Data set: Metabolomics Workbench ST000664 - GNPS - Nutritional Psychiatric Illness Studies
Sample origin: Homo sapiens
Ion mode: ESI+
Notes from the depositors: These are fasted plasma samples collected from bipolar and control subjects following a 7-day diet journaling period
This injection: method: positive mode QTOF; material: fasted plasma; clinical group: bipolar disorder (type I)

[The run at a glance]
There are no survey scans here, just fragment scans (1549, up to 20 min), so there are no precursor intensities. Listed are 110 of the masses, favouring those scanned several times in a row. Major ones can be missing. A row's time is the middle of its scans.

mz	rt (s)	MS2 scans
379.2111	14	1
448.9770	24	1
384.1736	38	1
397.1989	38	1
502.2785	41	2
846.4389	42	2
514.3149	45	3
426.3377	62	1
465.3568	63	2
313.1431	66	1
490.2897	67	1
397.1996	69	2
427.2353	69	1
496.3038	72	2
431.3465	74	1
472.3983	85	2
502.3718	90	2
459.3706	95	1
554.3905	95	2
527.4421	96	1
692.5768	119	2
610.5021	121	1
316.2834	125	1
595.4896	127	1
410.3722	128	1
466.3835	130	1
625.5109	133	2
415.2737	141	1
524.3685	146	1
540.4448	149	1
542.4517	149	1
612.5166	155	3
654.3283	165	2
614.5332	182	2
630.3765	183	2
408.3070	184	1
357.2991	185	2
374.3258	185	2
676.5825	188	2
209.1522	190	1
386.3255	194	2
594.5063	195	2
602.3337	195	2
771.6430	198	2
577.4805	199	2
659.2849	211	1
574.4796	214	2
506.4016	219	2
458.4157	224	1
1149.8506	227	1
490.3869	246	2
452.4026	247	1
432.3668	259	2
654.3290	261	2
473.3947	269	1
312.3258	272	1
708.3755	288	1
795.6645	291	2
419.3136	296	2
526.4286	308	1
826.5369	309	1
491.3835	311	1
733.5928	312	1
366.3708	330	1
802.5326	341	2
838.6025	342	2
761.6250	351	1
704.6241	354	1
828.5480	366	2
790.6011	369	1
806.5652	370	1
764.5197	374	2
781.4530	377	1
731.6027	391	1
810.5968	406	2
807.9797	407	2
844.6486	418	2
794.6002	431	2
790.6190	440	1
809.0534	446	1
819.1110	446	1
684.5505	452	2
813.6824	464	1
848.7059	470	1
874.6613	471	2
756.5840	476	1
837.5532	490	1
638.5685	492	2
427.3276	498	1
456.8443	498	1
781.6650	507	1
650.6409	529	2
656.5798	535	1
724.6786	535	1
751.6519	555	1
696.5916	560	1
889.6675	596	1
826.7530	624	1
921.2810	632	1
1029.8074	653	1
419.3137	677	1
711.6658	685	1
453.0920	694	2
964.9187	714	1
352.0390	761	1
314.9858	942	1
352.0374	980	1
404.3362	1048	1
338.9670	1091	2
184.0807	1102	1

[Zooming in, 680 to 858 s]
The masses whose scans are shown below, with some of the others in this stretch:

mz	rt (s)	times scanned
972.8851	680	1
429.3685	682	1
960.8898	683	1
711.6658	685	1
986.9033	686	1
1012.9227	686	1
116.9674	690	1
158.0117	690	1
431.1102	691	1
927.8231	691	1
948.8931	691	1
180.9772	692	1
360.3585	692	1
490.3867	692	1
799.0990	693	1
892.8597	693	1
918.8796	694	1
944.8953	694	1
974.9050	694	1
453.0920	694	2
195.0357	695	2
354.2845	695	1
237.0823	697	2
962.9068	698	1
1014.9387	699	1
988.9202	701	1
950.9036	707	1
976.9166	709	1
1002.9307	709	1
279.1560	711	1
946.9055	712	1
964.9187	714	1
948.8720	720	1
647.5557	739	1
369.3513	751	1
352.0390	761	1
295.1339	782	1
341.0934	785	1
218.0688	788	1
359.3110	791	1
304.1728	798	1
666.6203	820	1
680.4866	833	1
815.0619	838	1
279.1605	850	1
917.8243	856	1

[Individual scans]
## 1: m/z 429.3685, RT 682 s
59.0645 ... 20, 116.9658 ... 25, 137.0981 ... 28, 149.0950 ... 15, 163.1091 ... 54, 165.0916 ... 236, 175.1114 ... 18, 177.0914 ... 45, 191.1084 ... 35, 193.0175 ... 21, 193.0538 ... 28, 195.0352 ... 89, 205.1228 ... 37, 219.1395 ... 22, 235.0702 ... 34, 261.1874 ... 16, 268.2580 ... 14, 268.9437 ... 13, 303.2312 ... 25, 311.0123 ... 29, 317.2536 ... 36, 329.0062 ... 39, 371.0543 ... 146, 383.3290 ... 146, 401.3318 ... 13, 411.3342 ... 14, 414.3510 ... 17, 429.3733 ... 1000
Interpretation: Likely formula C29H48O2 ([M+H]+, ion C29H49O2+).

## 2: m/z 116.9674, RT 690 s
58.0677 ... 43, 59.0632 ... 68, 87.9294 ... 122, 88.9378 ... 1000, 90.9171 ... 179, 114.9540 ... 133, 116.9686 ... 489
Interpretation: Reads as inorganic or metal-containing ion.

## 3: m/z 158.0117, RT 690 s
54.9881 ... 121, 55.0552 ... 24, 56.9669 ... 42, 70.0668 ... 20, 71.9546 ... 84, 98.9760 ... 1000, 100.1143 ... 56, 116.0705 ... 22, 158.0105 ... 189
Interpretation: Reads as inorganic or metal-containing ion.

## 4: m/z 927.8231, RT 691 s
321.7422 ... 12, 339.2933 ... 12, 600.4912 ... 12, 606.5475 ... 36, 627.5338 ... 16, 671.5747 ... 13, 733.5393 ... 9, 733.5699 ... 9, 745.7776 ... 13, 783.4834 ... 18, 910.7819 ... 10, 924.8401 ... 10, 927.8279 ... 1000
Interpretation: Ion formula probably C58H112NaO6+. This ion alone may not settle the call.

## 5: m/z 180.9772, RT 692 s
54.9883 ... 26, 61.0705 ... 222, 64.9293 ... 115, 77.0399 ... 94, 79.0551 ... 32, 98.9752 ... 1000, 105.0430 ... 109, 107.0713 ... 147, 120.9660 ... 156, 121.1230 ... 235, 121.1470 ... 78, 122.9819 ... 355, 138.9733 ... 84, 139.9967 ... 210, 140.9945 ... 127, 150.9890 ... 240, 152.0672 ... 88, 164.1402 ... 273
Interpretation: Reads as inorganic or metal-containing ion.

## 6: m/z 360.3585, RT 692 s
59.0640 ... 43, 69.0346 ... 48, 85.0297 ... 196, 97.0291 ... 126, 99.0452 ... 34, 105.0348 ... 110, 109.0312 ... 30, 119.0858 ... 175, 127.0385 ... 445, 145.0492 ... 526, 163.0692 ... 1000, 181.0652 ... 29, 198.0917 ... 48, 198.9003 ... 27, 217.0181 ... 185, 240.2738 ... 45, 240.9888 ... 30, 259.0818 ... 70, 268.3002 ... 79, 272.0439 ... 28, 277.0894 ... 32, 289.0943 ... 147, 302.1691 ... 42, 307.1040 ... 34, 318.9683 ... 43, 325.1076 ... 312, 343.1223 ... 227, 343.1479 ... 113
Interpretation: Low-mass fragments fit 119.0858 C9H11+, 97.0291 C5H5O2+, 85.0297 C4H5O2+. No confident formula. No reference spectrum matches.

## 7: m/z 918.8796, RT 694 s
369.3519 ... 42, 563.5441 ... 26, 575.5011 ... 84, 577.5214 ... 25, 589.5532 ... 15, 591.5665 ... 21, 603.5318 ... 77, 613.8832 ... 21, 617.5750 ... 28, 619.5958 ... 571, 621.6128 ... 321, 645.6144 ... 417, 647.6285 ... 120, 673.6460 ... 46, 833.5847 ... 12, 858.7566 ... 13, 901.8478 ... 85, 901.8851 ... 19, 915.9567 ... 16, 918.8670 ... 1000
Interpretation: Ion formula probably C59H116NO5+. A better scan would help confirm this.

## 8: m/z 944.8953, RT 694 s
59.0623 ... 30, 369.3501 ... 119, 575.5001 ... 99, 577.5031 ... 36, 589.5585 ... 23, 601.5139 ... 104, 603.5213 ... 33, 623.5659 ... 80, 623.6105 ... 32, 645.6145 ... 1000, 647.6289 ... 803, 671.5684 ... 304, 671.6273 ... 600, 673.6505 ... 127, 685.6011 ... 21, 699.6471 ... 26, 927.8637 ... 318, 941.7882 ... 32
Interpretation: Ion formula probably C61H118NO5+.
Peaks: m/z 369.3501 C27H45+; m/z 575.5001 C37H67O4+; m/z 623.5659 C39H75O5+; m/z 645.6145 C43H81O3+; m/z 647.6289 C43H83O3+; m/z 673.6505 C45H85O3+

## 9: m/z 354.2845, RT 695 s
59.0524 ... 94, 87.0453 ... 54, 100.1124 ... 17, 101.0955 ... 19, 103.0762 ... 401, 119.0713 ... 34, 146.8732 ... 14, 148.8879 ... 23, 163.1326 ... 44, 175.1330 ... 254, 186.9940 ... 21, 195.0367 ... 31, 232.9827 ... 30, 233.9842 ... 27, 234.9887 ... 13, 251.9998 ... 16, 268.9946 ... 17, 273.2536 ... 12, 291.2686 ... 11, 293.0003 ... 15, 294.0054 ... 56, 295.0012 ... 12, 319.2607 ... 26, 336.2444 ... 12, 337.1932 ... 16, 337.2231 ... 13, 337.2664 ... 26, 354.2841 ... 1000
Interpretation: Likely formula C17H36O6 ([M+NH4]+, ion C17H40NO6+).
Structure candidates for C17H36O6 [M+NH4]+, most likely first: CCCCOCCOCCOCOCCOCCOCCCC (0.39); not listed (0.61)
Peaks: m/z 87.0453 C4H7O2+; m/z 101.0955 C6H13O+; m/z 103.0762 C5H11O2+; m/z 119.0713 C5H11O3+; m/z 163.1326 C8H19O3+; m/z 175.1330 C9H19O3+; m/z 354.2841 C17H40NO6+ (precursor)

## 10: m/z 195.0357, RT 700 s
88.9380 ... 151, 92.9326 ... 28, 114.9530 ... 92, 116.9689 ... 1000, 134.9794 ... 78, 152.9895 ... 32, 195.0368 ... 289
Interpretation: Reads as inorganic or metal-containing ion.

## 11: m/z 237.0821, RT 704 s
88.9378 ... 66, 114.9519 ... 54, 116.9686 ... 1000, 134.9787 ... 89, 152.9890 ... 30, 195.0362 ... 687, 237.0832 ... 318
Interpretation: Reads as inorganic or metal-containing ion.

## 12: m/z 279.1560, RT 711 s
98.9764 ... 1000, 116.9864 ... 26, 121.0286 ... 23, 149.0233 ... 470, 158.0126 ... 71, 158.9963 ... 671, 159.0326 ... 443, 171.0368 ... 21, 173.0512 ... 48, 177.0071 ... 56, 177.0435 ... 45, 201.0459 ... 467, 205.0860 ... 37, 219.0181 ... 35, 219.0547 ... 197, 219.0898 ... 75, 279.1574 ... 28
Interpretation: Probably not a sample metabolite as such: calcium adduct ion, CaC10H27N2O4+.

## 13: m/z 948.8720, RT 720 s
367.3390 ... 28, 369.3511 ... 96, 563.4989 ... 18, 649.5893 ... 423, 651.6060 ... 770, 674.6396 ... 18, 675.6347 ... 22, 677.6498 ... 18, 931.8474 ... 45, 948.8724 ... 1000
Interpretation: Likely formula C63H110O4 ([M+NH4]+, ion C63H114NO4+).
Structure candidates for C63H110O4 [M+NH4]+, most likely first: CCCCCC=CCC=CCCCCCCCC(=O)OC(CCCCCC)CCCCCCCCCCC(=O)OC1CCC2(C)C(=CCC3C2CCC2(C)C(C(C)CCCC(C)C)CCC32)C1 (in silico) (0.19); not listed (0.81)
Peaks: m/z 369.3511 C27H45+; m/z 649.5893 C45H77O2+; m/z 651.6060 C45H79O2+; m/z 931.8474 C63H111O4+ (loss of NH3); m/z 948.8724 C63H114NO4+ (precursor)

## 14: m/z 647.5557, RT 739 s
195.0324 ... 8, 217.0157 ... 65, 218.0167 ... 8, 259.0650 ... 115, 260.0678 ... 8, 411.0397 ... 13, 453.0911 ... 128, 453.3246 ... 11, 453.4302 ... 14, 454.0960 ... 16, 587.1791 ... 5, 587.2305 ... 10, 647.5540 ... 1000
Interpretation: Ion formula C39H76NaO5+; adduct and structure open. This ion alone may not settle the call.

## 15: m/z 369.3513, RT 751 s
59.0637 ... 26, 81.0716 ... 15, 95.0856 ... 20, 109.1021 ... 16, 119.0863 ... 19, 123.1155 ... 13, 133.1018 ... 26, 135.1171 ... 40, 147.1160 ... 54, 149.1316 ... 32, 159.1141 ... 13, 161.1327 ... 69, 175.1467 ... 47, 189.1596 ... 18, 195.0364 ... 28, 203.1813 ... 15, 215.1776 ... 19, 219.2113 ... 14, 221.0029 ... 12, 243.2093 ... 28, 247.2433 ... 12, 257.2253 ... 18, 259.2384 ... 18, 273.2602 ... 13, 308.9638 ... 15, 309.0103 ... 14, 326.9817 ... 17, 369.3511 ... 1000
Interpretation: Ion formula probably C27H45+.
Structure candidates, most likely first: 5-beta-cholestan-3-beta,6-beta-diol, CC(C)CCCC(C)C1CCC2C3CC(O)C4CC(O)CCC4(C)C3CCC12C as [M+H-2H2O]+ (0.10); Cholesterol, CC(C)CCCC(C)C1CCC2C3CC=C4CC(O)CCC4(C)C3CCC12C as [M+H-H2O]+ (0.04); CC(C)CCCC(C)C1CC2C3CC=C4CC(O)CCC4(C)C3CCC2(C)C1 as [M+H-H2O]+ (0.04); CC(C)CCCCCC1CCC2C3CC=C4CC(O)CCC4(C)C3CCC12C as [M+H-H2O]+ (0.03); not listed (0.79)
Peaks: m/z 95.0856 C7H11+; m/z 109.1021 C8H13+; m/z 119.0863 C9H11+; m/z 133.1018 C10H13+; m/z 135.1171 C10H15+; m/z 147.1160 C11H15+; m/z 149.1316 C11H17+; m/z 161.1327 C12H17+; m/z 219.2113 C16H27+; m/z 243.2093 C18H27+; m/z 247.2433 C18H31+; m/z 257.2253 C19H29+; m/z 369.3511 C27H45+ (precursor)

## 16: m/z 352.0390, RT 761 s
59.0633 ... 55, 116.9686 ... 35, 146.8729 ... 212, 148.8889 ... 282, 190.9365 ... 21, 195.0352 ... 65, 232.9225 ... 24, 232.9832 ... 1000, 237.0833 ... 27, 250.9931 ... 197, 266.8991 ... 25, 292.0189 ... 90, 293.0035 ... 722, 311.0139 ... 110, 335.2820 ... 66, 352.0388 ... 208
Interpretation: Ranked ion formulas (unconfirmed): C16H15ClNO4S+, score 0.17. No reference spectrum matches.

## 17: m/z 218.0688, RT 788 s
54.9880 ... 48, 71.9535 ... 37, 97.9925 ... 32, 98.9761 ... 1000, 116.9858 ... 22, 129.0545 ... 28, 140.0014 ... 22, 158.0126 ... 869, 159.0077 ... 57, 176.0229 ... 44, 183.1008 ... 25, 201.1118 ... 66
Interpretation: Probably not a sample metabolite as such: calcium adduct ion, CaC7H16NO4+.

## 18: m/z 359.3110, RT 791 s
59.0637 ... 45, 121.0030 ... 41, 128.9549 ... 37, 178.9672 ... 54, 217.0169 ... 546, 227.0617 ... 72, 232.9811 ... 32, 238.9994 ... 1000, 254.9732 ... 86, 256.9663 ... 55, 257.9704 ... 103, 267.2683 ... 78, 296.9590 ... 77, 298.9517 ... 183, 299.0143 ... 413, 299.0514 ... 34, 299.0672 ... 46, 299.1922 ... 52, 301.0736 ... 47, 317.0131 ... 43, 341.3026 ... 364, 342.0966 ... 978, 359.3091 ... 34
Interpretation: Ion formula probably C21H43O4+. A better scan would help confirm this.

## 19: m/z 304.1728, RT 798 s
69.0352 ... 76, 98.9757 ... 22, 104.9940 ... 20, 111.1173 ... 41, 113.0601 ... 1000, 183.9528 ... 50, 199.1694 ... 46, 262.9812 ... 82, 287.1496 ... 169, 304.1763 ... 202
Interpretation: Likely C=C(C)C(=O)OCCOCCOCCOC(=O)C(=C)C (C14H22O6, [M+NH4]+).
Structure candidates for C14H22O6 [M+NH4]+, most likely first: C=C(C)C(=O)OCCOCCOCCOC(=O)C(=C)C (0.79); not listed (0.21)
Peaks: m/z 111.1173 C8H15+; m/z 113.0601 C6H9O2+ from *CCOC(=O)C(=C)C; m/z 199.1694 C12H23O2+; m/z 287.1496 C14H23O6+ (loss of NH3); m/z 304.1763 C14H26NO6+ (precursor)

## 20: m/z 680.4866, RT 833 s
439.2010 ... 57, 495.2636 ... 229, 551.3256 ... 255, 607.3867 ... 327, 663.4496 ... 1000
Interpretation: Ranked ion formulas (unconfirmed): C42H66NO6+, score 0.10. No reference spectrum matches.

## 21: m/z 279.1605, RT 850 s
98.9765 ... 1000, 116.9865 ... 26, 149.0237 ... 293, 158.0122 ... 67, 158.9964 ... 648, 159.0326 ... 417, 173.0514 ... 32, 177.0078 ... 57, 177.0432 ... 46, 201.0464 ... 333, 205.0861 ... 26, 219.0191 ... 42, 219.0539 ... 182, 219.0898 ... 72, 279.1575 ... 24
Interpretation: Probably not a sample metabolite as such: calcium adduct ion, CaC13H28O2Na+.

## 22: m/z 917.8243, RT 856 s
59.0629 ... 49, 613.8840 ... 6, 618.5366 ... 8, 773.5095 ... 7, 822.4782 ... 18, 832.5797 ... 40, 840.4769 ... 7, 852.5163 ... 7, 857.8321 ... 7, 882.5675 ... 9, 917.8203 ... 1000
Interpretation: Ion formula probably C57H109N2O6+. This ion alone may not settle the call.

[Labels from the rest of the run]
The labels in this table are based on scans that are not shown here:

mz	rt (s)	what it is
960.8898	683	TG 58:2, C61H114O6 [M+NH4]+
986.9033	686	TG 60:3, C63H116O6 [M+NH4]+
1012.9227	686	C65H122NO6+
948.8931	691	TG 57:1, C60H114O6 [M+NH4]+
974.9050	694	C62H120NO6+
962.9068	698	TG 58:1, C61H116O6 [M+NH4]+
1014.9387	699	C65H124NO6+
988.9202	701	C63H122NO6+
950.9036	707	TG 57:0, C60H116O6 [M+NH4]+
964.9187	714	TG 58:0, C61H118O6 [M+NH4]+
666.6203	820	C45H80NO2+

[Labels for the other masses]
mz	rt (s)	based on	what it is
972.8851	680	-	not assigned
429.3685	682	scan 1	probably C29H48O2 [M+H]+
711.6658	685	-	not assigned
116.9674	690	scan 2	probably an inorganic or metal-containing ion
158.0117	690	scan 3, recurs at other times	probably an inorganic or metal-containing ion (perhaps background, or a peak's tail)
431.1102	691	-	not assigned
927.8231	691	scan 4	tentatively C58H112NaO6+
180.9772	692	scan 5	probably an inorganic or metal-containing ion
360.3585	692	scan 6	not assigned
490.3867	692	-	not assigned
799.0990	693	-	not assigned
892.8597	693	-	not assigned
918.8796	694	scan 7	tentatively C59H116NO5+
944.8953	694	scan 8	tentatively C61H118NO5+
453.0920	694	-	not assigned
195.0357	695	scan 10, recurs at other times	probably an inorganic or metal-containing ion (perhaps background, or a peak's tail)
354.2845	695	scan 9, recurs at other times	probably C17H36O6 [M+NH4]+ (perhaps background, or a peak's tail)
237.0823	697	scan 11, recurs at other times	probably an inorganic or metal-containing ion (perhaps background, or a peak's tail)
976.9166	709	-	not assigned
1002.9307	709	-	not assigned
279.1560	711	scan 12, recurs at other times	probably a calcium adduct ion (perhaps background, or a peak's tail)
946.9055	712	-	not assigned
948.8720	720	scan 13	probably C63H110O4 [M+NH4]+
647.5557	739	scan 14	probably C39H76NaO5+
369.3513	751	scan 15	tentatively C27H45+
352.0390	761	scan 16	not assigned
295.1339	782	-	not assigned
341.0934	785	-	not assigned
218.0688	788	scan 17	probably a calcium adduct ion
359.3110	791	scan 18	tentatively C21H43O4+
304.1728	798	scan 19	likely C=C(C)C(=O)OCCOCCOCCOC(=O)C(=C)C, C14H22O6 [M+NH4]+, usually a lab contaminant
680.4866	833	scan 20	not assigned
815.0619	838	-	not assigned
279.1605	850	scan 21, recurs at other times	probably a calcium adduct ion (perhaps background, or a peak's tail)
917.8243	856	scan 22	tentatively C57H109N2O6+